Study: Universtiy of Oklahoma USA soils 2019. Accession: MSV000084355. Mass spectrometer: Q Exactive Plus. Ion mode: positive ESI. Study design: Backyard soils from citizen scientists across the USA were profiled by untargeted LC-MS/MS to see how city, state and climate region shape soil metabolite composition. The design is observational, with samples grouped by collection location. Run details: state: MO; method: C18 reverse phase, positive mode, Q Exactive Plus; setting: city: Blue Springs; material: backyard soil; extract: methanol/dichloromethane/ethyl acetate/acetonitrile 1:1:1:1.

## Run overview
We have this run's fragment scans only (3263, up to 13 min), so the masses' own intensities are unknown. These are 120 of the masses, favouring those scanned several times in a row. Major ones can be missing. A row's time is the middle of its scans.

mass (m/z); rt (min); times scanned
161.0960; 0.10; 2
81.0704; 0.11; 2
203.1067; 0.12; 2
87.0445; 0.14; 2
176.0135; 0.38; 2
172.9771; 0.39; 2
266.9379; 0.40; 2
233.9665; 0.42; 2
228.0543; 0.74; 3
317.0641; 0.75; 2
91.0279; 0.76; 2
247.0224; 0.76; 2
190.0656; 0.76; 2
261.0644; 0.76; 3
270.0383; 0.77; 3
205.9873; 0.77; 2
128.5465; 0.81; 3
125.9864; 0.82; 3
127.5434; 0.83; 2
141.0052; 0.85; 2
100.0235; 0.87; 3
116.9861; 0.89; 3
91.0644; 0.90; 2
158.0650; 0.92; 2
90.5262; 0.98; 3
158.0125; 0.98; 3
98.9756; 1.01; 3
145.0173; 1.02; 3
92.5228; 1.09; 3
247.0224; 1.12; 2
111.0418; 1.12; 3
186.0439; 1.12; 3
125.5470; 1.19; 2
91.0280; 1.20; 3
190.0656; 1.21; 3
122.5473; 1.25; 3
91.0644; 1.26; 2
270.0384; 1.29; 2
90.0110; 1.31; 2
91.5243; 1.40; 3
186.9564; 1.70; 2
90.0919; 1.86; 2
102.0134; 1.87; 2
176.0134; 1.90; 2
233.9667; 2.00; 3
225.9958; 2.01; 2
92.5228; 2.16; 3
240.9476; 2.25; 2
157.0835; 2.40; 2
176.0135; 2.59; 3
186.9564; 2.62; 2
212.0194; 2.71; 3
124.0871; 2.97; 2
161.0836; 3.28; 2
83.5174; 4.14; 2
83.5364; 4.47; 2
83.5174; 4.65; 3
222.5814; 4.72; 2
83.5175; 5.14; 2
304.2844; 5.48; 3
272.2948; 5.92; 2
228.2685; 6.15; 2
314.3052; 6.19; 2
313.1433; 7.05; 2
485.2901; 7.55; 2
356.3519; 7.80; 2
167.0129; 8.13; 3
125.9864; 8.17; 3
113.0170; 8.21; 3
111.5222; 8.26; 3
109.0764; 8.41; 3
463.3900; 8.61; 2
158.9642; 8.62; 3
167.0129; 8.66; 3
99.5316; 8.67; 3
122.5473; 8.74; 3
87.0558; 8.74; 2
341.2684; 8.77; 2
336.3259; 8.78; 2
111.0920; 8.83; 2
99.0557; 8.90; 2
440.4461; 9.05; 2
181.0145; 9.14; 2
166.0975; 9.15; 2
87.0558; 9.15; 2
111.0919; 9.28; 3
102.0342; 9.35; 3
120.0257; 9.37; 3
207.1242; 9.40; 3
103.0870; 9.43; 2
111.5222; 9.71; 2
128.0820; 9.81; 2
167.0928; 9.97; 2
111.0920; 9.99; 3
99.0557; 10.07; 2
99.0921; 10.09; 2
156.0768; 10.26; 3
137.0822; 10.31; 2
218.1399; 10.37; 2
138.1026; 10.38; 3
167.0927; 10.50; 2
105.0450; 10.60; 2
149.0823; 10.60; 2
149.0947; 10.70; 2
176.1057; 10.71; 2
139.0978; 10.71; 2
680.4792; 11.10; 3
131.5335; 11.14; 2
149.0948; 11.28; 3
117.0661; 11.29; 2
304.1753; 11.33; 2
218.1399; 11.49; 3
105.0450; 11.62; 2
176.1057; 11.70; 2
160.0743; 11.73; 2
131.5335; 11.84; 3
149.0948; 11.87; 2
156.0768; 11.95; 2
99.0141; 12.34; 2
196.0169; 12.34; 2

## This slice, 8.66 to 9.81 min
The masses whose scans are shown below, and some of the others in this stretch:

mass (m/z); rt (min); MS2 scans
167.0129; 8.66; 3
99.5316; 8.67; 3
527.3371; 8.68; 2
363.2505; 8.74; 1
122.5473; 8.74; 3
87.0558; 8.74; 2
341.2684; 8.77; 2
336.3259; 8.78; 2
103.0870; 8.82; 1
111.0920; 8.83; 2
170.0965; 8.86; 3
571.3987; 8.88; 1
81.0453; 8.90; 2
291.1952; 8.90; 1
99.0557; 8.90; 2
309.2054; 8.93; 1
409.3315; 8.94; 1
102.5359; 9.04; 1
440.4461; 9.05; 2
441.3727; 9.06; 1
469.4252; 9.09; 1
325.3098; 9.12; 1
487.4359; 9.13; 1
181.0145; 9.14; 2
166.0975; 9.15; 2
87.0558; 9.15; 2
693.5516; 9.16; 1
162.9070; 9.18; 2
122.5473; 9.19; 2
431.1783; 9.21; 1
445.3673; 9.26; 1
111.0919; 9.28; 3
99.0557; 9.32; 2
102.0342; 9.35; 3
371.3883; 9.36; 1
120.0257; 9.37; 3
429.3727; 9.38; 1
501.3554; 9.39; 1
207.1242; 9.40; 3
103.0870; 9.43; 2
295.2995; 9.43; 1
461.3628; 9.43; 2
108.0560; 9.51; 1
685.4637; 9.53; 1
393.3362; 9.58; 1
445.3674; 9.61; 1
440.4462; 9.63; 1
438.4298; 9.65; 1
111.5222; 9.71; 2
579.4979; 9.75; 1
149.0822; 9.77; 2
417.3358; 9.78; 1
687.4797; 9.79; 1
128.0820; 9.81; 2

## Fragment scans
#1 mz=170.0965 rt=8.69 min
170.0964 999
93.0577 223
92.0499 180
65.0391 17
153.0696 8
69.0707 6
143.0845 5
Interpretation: The ion is C12H12N+. Likely class: Benzene and substituted derivatives.
Annotated peaks:
- m/z 170.0964 C12H12N+ (precursor)
- m/z 93.0577 C6H7N+•
- m/z 92.0499 C6H6N+
- m/z 65.0391 C5H5+

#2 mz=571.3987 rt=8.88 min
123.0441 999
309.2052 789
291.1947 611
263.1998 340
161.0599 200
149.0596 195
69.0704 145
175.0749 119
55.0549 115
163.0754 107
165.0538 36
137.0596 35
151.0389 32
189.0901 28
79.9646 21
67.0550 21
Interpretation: The ion is C35H55O6+. Likely class: Benzene and substituted derivatives.
Annotated peaks:
- m/z 175.0749 C11H11O2+
- m/z 163.0754 C10H11O2+
- m/z 161.0599 C10H9O2+
- m/z 149.0596 C9H9O2+
- m/z 123.0441 C7H7O2+
- m/z 69.0704 C5H9+
- m/z 55.0549 C4H7+

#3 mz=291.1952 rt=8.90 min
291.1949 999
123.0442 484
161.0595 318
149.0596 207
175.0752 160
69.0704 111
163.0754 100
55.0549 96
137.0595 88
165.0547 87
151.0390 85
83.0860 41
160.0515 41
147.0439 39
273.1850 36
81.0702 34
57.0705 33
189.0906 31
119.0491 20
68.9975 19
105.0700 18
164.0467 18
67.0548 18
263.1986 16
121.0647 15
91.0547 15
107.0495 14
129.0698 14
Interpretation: The ion is C18H27O3+.
Annotated peaks:
- m/z 291.1949 C18H27O3+ (precursor)
- m/z 273.1850 C18H25O2+
- m/z 189.0906 C12H13O2+
- m/z 175.0752 C11H11O2+
- m/z 165.0547 C9H9O3+
- m/z 163.0754 C10H11O2+
- m/z 161.0595 C10H9O2+
- m/z 151.0390 C8H7O3+
- m/z 149.0596 C9H9O2+
- m/z 147.0439 C9H7O2+
- m/z 137.0595 C8H9O2+
- m/z 123.0442 C7H7O2+
- m/z 119.0491 C8H7O+
- m/z 83.0860 C6H11+
- m/z 81.0702 C6H9+
- m/z 69.0704 C5H9+
- m/z 68.9975 C3HO2+
- m/z 57.0705 C4H9+
- m/z 55.0549 C4H7+

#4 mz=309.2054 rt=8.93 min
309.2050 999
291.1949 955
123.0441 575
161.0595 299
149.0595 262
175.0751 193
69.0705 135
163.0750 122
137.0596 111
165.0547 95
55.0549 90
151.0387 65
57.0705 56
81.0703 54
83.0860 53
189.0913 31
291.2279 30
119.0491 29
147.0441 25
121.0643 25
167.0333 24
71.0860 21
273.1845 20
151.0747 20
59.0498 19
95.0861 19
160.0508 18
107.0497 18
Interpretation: The ion is C18H29O4+. Likely class: Benzene and substituted derivatives.
Annotated peaks:
- m/z 309.2050 C18H29O4+ (precursor)
- m/z 291.1949 C18H27O3+
- m/z 165.0547 C9H9O3+
- m/z 163.0750 C10H11O2+
- m/z 161.0595 C10H9O2+
- m/z 151.0387 C8H7O3+
- m/z 149.0595 C9H9O2+
- m/z 137.0596 C8H9O2+
- m/z 123.0441 C7H7O2+
- m/z 83.0860 C6H11+
- m/z 81.0703 C6H9+
- m/z 69.0705 C5H9+
- m/z 57.0705 C4H9+
- m/z 55.0549 C4H7+

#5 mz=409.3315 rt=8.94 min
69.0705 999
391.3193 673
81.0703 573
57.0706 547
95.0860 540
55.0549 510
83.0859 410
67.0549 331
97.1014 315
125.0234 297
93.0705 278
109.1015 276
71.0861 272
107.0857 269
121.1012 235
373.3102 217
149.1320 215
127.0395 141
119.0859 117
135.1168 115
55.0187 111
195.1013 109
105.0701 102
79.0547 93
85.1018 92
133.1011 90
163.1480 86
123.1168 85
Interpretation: The ion is C25H45O4+.
Annotated peaks:
- m/z 373.3102 C25H41O2+
- m/z 195.1013 C11H15O3+
- m/z 163.1480 C12H19+
- m/z 149.1320 C11H17+
- m/z 135.1168 C10H15+
- m/z 133.1011 C10H13+
- m/z 127.0395 C6H7O3+
- m/z 125.0234 C6H5O3+
- m/z 123.1168 C9H15+
- m/z 121.1012 C9H13+
- m/z 119.0859 C9H11+
- m/z 109.1015 C8H13+
- m/z 107.0857 C8H11+
- m/z 105.0701 C8H9+
- m/z 97.1014 C7H13+
- m/z 95.0860 C7H11+
- m/z 93.0705 C7H9+
- m/z 85.1018 C6H13+
- m/z 83.0859 C6H11+
- m/z 81.0703 C6H9+
- m/z 79.0547 C6H7+
- m/z 71.0861 C5H11+
- m/z 69.0705 C5H9+
- m/z 67.0549 C5H7+
- m/z 57.0706 C4H9+
- m/z 55.0549 C4H7+
- m/z 55.0187 C3H3O+
Possible structures for C25H44O4 [M+H]+ (probability):
- CCC(C)CC(C)CC(C)CC(C)C=C(C)C=C(C)CC(C)C(C(=O)O)C(=O)O (5%)
- 3-prop-2-enoxycarbonylhenicos-5-enoic acid, C=CCOC(=O)C(CC=CCCCCCCCCCCCCCCC)CC(=O)O (5%)
- something else (90%)

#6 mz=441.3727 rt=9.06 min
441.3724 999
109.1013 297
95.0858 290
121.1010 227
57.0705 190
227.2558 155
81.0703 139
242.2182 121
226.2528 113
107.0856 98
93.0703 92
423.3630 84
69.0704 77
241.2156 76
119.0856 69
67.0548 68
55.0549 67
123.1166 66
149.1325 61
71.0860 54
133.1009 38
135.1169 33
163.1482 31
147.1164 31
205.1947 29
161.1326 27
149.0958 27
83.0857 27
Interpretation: C30H49O2+; most likely C30H48O2 as [M+H]+. No structure assigned.
Annotated peaks:
- m/z 441.3724 C30H49O2+ (precursor)
- m/z 423.3630 C30H47O+
- m/z 205.1947 C15H25+
- m/z 163.1482 C12H19+
- m/z 161.1326 C12H17+
- m/z 149.1325 C11H17+
- m/z 149.0958 C10H13O+
- m/z 147.1164 C11H15+
- m/z 135.1169 C10H15+
- m/z 133.1009 C10H13+
- m/z 123.1166 C9H15+
- m/z 121.1010 C9H13+
- m/z 119.0856 C9H11+
- m/z 109.1013 C8H13+
- m/z 107.0856 C8H11+
- m/z 95.0858 C7H11+
- m/z 93.0703 C7H9+
- m/z 83.0857 C6H11+
- m/z 81.0703 C6H9+
- m/z 71.0860 C5H11+
- m/z 69.0704 C5H9+
- m/z 67.0548 C5H7+
- m/z 57.0705 C4H9+
- m/z 55.0549 C4H7+

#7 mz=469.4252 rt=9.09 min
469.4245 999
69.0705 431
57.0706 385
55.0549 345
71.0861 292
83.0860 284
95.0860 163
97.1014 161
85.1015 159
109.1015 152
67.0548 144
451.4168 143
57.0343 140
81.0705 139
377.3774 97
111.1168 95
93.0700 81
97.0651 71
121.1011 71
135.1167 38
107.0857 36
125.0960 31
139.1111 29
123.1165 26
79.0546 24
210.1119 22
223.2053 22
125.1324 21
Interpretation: The ion is C29H57O4+. Likely class: Glycerolipids.
Annotated peaks:
- m/z 469.4245 C29H57O4+ (precursor)
- m/z 451.4168 C29H55O3+
- m/z 377.3774 C26H49O+
- m/z 223.2053 C15H27O+
- m/z 139.1111 C9H15O+
- m/z 135.1167 C10H15+
- m/z 125.1324 C9H17+
- m/z 125.0960 C8H13O+
- m/z 123.1165 C9H15+
- m/z 121.1011 C9H13+
- m/z 111.1168 C8H15+
- m/z 109.1015 C8H13+
- m/z 107.0857 C8H11+
- m/z 97.1014 C7H13+
- m/z 97.0651 C6H9O+
- m/z 95.0860 C7H11+
- m/z 93.0700 C7H9+
- m/z 85.1015 C6H13+
- m/z 83.0860 C6H11+
- m/z 81.0705 C6H9+
- m/z 79.0546 C6H7+
- m/z 71.0861 C5H11+
- m/z 69.0705 C5H9+
- m/z 67.0548 C5H7+
- m/z 57.0706 C4H9+
- m/z 57.0343 C3H5O+
- m/z 55.0549 C4H7+

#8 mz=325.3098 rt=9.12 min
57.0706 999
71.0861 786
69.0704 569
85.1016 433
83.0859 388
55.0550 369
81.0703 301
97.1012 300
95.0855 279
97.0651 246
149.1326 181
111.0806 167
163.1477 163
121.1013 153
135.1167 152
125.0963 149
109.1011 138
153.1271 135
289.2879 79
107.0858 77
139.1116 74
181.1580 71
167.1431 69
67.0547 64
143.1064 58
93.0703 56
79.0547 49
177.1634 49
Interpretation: Likely the lipid FA 21:1 (C21H40O2, [M+H]+).
Annotated peaks:
- m/z 177.1634 C13H21+
- m/z 167.1431 C11H19O+
- m/z 163.1477 C12H19+
- m/z 153.1271 C10H17O+
- m/z 149.1326 C11H17+
- m/z 143.1064 C8H15O2+
- m/z 139.1116 C9H15O+
- m/z 135.1167 C10H15+
- m/z 125.0963 C8H13O+
- m/z 121.1013 C9H13+
- m/z 111.0806 C7H11O+
- m/z 109.1011 C8H13+
- m/z 107.0858 C8H11+
- m/z 97.1012 C7H13+
- m/z 97.0651 C6H9O+
- m/z 95.0855 C7H11+
- m/z 93.0703 C7H9+
- m/z 85.1016 C6H13+
- m/z 83.0859 C6H11+
- m/z 81.0703 C6H9+
- m/z 79.0547 C6H7+
- m/z 71.0861 C5H11+
- m/z 69.0704 C5H9+
- m/z 67.0547 C5H7+
- m/z 57.0706 C4H9+
- m/z 55.0550 C4H7+

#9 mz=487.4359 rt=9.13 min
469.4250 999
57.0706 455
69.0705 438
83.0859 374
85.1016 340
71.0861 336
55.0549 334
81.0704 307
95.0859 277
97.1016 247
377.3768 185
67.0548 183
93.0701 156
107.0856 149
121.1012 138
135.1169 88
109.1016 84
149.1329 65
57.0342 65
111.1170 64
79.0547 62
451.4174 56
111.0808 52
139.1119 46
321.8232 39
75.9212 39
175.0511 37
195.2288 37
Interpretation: Tentatively the lipid MG 26:0;O (C29H58O5, [M+H]+).
Annotated peaks:
- m/z 469.4250 C29H57O4+
- m/z 149.1329 C11H17+
- m/z 139.1119 C9H15O+
- m/z 135.1169 C10H15+
- m/z 121.1012 C9H13+
- m/z 111.1170 C8H15+
- m/z 111.0808 C7H11O+
- m/z 109.1016 C8H13+
- m/z 107.0856 C8H11+
- m/z 97.1016 C7H13+
- m/z 95.0859 C7H11+
- m/z 93.0701 C7H9+
- m/z 85.1016 C6H13+
- m/z 83.0859 C6H11+
- m/z 81.0704 C6H9+
- m/z 79.0547 C6H7+
- m/z 71.0861 C5H11+
- m/z 69.0705 C5H9+
- m/z 67.0548 C5H7+
- m/z 57.0706 C4H9+
- m/z 57.0342 C3H5O+
- m/z 55.0549 C4H7+

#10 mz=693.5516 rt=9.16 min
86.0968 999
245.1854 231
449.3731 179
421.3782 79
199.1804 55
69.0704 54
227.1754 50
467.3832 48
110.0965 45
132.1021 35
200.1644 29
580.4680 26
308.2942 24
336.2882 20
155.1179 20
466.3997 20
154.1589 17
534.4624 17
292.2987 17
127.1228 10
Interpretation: C39H73N4O6+; most likely C39H72N4O6 as [M+H]+. No structure assigned. Likely class: Peptidomimetics.
Annotated peaks:
- m/z 449.3731 C27H49N2O3+
- m/z 421.3782 C26H49N2O2+
- m/z 227.1754 C12H23N2O2+
- m/z 199.1804 C11H23N2O+
- m/z 110.0965 C7H12N+
- m/z 86.0968 C5H12N+
- m/z 69.0704 C5H9+

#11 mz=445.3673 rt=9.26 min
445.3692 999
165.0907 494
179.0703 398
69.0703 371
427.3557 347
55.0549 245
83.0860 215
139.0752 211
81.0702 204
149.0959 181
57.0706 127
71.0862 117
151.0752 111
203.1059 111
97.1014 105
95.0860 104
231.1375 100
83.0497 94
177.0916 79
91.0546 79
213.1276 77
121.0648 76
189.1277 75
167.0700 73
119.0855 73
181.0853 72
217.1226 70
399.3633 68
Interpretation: The ion is C29H49O3+. Likely class: Prenol lipids.
Annotated peaks:
- m/z 445.3692 C29H49O3+ (precursor)
- m/z 399.3633 C28H47O+
- m/z 231.1375 C15H19O2+
- m/z 217.1226 C14H17O2+
- m/z 213.1276 C15H17O+
- m/z 189.1277 C13H17O+
- m/z 181.0853 C10H13O3+
- m/z 179.0703 C10H11O3+
- m/z 177.0916 C11H13O2+
- m/z 167.0700 C9H11O3+
- m/z 165.0907 C10H13O2+
- m/z 151.0752 C9H11O2+
- m/z 149.0959 C10H13O+
- m/z 139.0752 C8H11O2+
- m/z 121.0648 C8H9O+
- m/z 119.0855 C9H11+
- m/z 97.1014 C7H13+
- m/z 95.0860 C7H11+
- m/z 91.0546 C7H7+
- m/z 83.0860 C6H11+
- m/z 83.0497 C5H7O+
- m/z 81.0702 C6H9+
- m/z 71.0862 C5H11+
- m/z 69.0703 C5H9+
- m/z 57.0706 C4H9+
- m/z 55.0549 C4H7+

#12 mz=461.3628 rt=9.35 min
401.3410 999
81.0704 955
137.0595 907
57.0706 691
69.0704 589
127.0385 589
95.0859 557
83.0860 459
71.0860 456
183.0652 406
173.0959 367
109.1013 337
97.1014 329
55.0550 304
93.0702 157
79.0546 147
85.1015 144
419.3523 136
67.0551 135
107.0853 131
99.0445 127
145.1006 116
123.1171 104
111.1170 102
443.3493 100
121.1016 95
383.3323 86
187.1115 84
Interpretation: The ion is C29H49O4+.
Annotated peaks:
- m/z 419.3523 C27H47O3+
- m/z 401.3410 C27H45O2+
- m/z 383.3323 C27H43O+
- m/z 187.1115 C13H15O+
- m/z 183.0652 C9H11O4+
- m/z 173.0959 C12H13O+
- m/z 145.1006 C11H13+
- m/z 137.0595 C8H9O2+
- m/z 127.0385 C6H7O3+
- m/z 123.1171 C9H15+
- m/z 121.1016 C9H13+
- m/z 111.1170 C8H15+
- m/z 109.1013 C8H13+
- m/z 107.0853 C8H11+
- m/z 99.0445 C5H7O2+
- m/z 97.1014 C7H13+
- m/z 95.0859 C7H11+
- m/z 93.0702 C7H9+
- m/z 85.1015 C6H13+
- m/z 83.0860 C6H11+
- m/z 81.0704 C6H9+
- m/z 79.0546 C6H7+
- m/z 71.0860 C5H11+
- m/z 69.0704 C5H9+
- m/z 67.0551 C5H7+
- m/z 57.0706 C4H9+
- m/z 55.0550 C4H7+

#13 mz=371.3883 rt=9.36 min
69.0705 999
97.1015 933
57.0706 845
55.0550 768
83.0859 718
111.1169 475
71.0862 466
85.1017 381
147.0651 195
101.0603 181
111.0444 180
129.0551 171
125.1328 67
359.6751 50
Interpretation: C24H51O2+; most likely C24H50O2 as [M+H]+. No structure assigned.
Annotated peaks:
- m/z 125.1328 C9H17+
- m/z 111.1169 C8H15+
- m/z 97.1015 C7H13+
- m/z 85.1017 C6H13+
- m/z 83.0859 C6H11+
- m/z 71.0862 C5H11+
- m/z 69.0705 C5H9+
- m/z 57.0706 C4H9+
- m/z 55.0550 C4H7+
Possible structures for C24H50O2 [M+H]+ (probability):
- tetracosane-1,14-diol, CCCCCCCCCCC(O)CCCCCCCCCCCCCO (8%)
- tetracosane-1,15-diol, CCCCCCCCCC(O)CCCCCCCCCCCCCCO (5%)
- 1,24-Tetracosanediol, OCCCCCCCCCCCCCCCCCCCCCCCCO (4%)
- tetracosane-1,12-diol, CCCCCCCCCCCCC(O)CCCCCCCCCCCO (4%)
- something else (79%)

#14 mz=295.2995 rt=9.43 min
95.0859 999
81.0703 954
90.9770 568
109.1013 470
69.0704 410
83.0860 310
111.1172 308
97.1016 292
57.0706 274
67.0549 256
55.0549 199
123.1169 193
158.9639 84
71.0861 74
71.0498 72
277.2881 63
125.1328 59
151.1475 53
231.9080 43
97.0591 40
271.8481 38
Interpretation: The ion is C20H39O+.
Annotated peaks:
- m/z 151.1475 C11H19+
- m/z 125.1328 C9H17+
- m/z 123.1169 C9H15+
- m/z 111.1172 C8H15+
- m/z 109.1013 C8H13+
- m/z 97.1016 C7H13+
- m/z 95.0859 C7H11+
- m/z 83.0860 C6H11+
- m/z 81.0703 C6H9+
- m/z 71.0861 C5H11+
- m/z 71.0498 C4H7O+
- m/z 69.0704 C5H9+
- m/z 67.0549 C5H7+
- m/z 57.0706 C4H9+
- m/z 55.0549 C4H7+

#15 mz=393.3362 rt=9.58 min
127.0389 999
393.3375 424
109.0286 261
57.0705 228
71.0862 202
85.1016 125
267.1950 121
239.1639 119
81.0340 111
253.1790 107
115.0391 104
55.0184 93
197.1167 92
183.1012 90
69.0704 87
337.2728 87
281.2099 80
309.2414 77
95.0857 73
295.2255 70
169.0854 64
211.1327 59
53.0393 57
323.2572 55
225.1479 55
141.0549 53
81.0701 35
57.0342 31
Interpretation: The ion is C25H45O3+.
Annotated peaks:
- m/z 393.3375 C25H45O3+ (precursor)
- m/z 267.1950 C16H27O3+
- m/z 239.1639 C14H23O3+
- m/z 211.1327 C12H19O3+
- m/z 197.1167 C11H17O3+
- m/z 183.1012 C10H15O3+
- m/z 169.0854 C9H13O3+
- m/z 141.0549 C7H9O3+
- m/z 127.0389 C6H7O3+
- m/z 115.0391 C5H7O3+
- m/z 109.0286 C6H5O2+
- m/z 95.0857 C7H11+
- m/z 85.1016 C6H13+
- m/z 81.0340 C5H5O+
- m/z 71.0862 C5H11+
- m/z 69.0704 C5H9+
- m/z 57.0705 C4H9+
- m/z 55.0184 C3H3O+
- m/z 53.0393 C4H5+

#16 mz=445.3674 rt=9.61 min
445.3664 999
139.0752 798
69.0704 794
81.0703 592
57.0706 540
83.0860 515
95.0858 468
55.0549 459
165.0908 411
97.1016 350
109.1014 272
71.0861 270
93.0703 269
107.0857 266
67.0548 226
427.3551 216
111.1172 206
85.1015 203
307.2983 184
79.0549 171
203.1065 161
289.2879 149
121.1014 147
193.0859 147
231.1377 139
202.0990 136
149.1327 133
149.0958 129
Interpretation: The ion is C29H49O3+.
Annotated peaks:
- m/z 445.3664 C29H49O3+ (precursor)
- m/z 231.1377 C15H19O2+
- m/z 203.1065 C13H15O2+
- m/z 202.0990 C13H14O2+•
- m/z 193.0859 C11H13O3+
- m/z 165.0908 C10H13O2+
- m/z 149.1327 C11H17+
- m/z 149.0958 C10H13O+
- m/z 139.0752 C8H11O2+
- m/z 121.1014 C9H13+
- m/z 111.1172 C8H15+
- m/z 109.1014 C8H13+
- m/z 107.0857 C8H11+
- m/z 97.1016 C7H13+
- m/z 95.0858 C7H11+
- m/z 93.0703 C7H9+
- m/z 85.1015 C6H13+
- m/z 83.0860 C6H11+
- m/z 81.0703 C6H9+
- m/z 79.0549 C6H7+
- m/z 71.0861 C5H11+
- m/z 69.0704 C5H9+
- m/z 67.0548 C5H7+
- m/z 57.0706 C4H9+
- m/z 55.0549 C4H7+

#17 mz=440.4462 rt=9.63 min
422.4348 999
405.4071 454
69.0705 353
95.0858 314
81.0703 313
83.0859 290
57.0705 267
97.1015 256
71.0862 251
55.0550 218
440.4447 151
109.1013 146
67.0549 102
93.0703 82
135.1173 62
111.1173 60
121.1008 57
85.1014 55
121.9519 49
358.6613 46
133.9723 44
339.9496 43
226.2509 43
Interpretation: C28H58NO2+; most likely C28H57NO2 as [M+H]+. No structure assigned. Likely class: Fatty Acyls.
Annotated peaks:
- m/z 440.4447 C28H58NO2+ (precursor)
- m/z 422.4348 C28H56NO+
- m/z 135.1173 C10H15+
- m/z 121.1008 C9H13+
- m/z 111.1173 C8H15+
- m/z 109.1013 C8H13+
- m/z 97.1015 C7H13+
- m/z 95.0858 C7H11+
- m/z 93.0703 C7H9+
- m/z 85.1014 C6H13+
- m/z 83.0859 C6H11+
- m/z 81.0703 C6H9+
- m/z 71.0862 C5H11+
- m/z 69.0705 C5H9+
- m/z 67.0549 C5H7+
- m/z 57.0705 C4H9+
- m/z 55.0550 C4H7+

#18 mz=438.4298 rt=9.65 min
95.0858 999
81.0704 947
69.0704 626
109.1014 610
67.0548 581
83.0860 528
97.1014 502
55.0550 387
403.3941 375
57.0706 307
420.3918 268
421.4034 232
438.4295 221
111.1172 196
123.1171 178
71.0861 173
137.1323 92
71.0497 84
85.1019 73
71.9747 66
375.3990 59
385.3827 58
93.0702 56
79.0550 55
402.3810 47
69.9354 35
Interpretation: The ion is C28H56NO2+.
Annotated peaks:
- m/z 438.4295 C28H56NO2+ (precursor)
- m/z 421.4034 C28H53O2+
- m/z 403.3941 C28H51O+
- m/z 385.3827 C28H49+
- m/z 375.3990 C27H51+
- m/z 137.1323 C10H17+
- m/z 123.1171 C9H15+
- m/z 111.1172 C8H15+
- m/z 109.1014 C8H13+
- m/z 97.1014 C7H13+
- m/z 95.0858 C7H11+
- m/z 93.0702 C7H9+
- m/z 85.1019 C6H13+
- m/z 83.0860 C6H11+
- m/z 81.0704 C6H9+
- m/z 79.0550 C6H7+
- m/z 71.0861 C5H11+
- m/z 71.0497 C4H7O+
- m/z 69.0704 C5H9+
- m/z 67.0548 C5H7+
- m/z 57.0706 C4H9+
- m/z 55.0550 C4H7+

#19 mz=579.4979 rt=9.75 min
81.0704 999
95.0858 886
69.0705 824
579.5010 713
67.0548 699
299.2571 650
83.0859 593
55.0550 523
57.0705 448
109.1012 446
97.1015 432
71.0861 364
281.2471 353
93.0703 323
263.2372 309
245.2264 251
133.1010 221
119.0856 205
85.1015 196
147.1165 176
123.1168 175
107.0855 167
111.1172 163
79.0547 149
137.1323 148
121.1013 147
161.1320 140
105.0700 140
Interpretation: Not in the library, but it fragments like DG 36:2 offset by -42.0470 = -C3H6. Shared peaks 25, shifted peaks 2. So [M+H]+ of C36H66O5. The scaffold is a hypothesis.
Annotated peaks:
- m/z 579.5010 C36H67O5+ (precursor)
- m/z 161.1320 C12H17+
- m/z 147.1165 C11H15+
- m/z 137.1323 C10H17+
- m/z 133.1010 C10H13+
- m/z 123.1168 C9H15+
- m/z 121.1013 C9H13+
- m/z 119.0856 C9H11+
- m/z 111.1172 C8H15+
- m/z 109.1012 C8H13+
- m/z 107.0855 C8H11+
- m/z 105.0700 C8H9+
- m/z 97.1015 C7H13+
- m/z 95.0858 C7H11+
- m/z 93.0703 C7H9+
- m/z 85.1015 C6H13+
- m/z 83.0859 C6H11+
- m/z 81.0704 C6H9+
- m/z 79.0547 C6H7+
- m/z 71.0861 C5H11+
- m/z 69.0705 C5H9+
- m/z 67.0548 C5H7+
- m/z 57.0705 C4H9+
- m/z 55.0550 C4H7+

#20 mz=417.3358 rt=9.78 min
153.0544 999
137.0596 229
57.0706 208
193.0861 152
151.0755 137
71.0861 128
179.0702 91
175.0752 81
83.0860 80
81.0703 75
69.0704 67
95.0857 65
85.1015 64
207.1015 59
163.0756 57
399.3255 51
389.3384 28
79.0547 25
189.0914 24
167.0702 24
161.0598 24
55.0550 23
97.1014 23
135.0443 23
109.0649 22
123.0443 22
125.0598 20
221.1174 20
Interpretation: The ion is C27H45O3+.
Annotated peaks:
- m/z 399.3255 C27H43O2+
- m/z 207.1015 C12H15O3+
- m/z 193.0861 C11H13O3+
- m/z 179.0702 C10H11O3+
- m/z 175.0752 C11H11O2+
- m/z 163.0756 C10H11O2+
- m/z 153.0544 C8H9O3+
- m/z 151.0755 C9H11O2+
- m/z 137.0596 C8H9O2+
- m/z 95.0857 C7H11+
- m/z 85.1015 C6H13+
- m/z 83.0860 C6H11+
- m/z 81.0703 C6H9+
- m/z 71.0861 C5H11+
- m/z 69.0704 C5H9+
- m/z 57.0706 C4H9+

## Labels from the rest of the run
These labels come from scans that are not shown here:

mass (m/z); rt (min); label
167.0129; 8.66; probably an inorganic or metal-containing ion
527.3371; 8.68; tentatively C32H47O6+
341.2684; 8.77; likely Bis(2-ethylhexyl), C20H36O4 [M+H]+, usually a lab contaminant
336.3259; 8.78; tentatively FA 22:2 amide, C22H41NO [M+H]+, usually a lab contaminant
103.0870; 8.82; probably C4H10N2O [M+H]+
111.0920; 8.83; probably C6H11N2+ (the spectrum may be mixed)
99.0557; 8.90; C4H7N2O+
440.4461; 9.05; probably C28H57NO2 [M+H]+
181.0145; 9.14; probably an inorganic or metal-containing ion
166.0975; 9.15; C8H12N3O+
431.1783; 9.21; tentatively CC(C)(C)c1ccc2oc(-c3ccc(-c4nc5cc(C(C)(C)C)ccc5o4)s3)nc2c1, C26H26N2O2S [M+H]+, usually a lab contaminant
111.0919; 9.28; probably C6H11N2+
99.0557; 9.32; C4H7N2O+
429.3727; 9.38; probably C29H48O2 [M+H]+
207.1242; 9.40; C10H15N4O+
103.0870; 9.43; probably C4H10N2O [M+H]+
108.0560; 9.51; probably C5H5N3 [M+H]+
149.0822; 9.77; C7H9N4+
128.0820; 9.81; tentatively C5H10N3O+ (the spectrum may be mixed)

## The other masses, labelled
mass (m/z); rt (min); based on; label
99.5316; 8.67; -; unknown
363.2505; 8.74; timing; probably [M+Na]+ of the molecule that gives 341.2684 (likely Bis(2-ethylhexyl)), usually a lab contaminant
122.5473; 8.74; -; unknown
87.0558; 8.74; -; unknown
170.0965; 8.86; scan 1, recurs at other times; C12H12N+ (perhaps background, or a peak's tail)
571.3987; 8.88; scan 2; C35H55O6+
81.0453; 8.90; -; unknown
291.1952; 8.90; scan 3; C18H27O3+
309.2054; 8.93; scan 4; C18H29O4+
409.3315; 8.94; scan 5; C25H45O4+
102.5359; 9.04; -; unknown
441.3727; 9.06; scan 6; probably C30H48O2 [M+H]+
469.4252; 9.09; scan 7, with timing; probably [M+H-H2O]+ of the molecule that gives 487.4359 (tentatively MG 26:0;O)
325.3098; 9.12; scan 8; likely FA 21:1, C21H40O2 [M+H]+
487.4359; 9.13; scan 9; tentatively MG 26:0;O, C29H58O5 [M+H]+
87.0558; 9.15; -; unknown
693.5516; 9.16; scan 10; probably C39H72N4O6 [M+H]+
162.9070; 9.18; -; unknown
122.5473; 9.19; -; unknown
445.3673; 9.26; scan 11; C29H49O3+
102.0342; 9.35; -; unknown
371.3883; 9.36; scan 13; probably C24H50O2 [M+H]+
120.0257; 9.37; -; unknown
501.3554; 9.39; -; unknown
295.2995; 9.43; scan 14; C20H39O+
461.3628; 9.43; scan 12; C29H49O4+
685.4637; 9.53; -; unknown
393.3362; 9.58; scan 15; C25H45O3+
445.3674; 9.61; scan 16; C29H49O3+
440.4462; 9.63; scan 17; probably C28H57NO2 [M+H]+
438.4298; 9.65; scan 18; C28H56NO2+
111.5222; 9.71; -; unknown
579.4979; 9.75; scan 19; probably C36H66O5 [M+H]+
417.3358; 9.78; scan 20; C27H45O3+
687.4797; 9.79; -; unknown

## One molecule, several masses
- At 8.77 min, 2 masses probably come from one molecule, likely Bis(2-ethylhexyl) (C20H36O4), usually a lab contaminant: 341.2684 [M+H]+ and 363.2505 [M+Na]+.
- At 9.13 min, 2 masses probably come from one molecule, tentatively MG 26:0;O (C29H58O5): 487.4359 [M+H]+ and 469.4252 [M+H-H2O]+.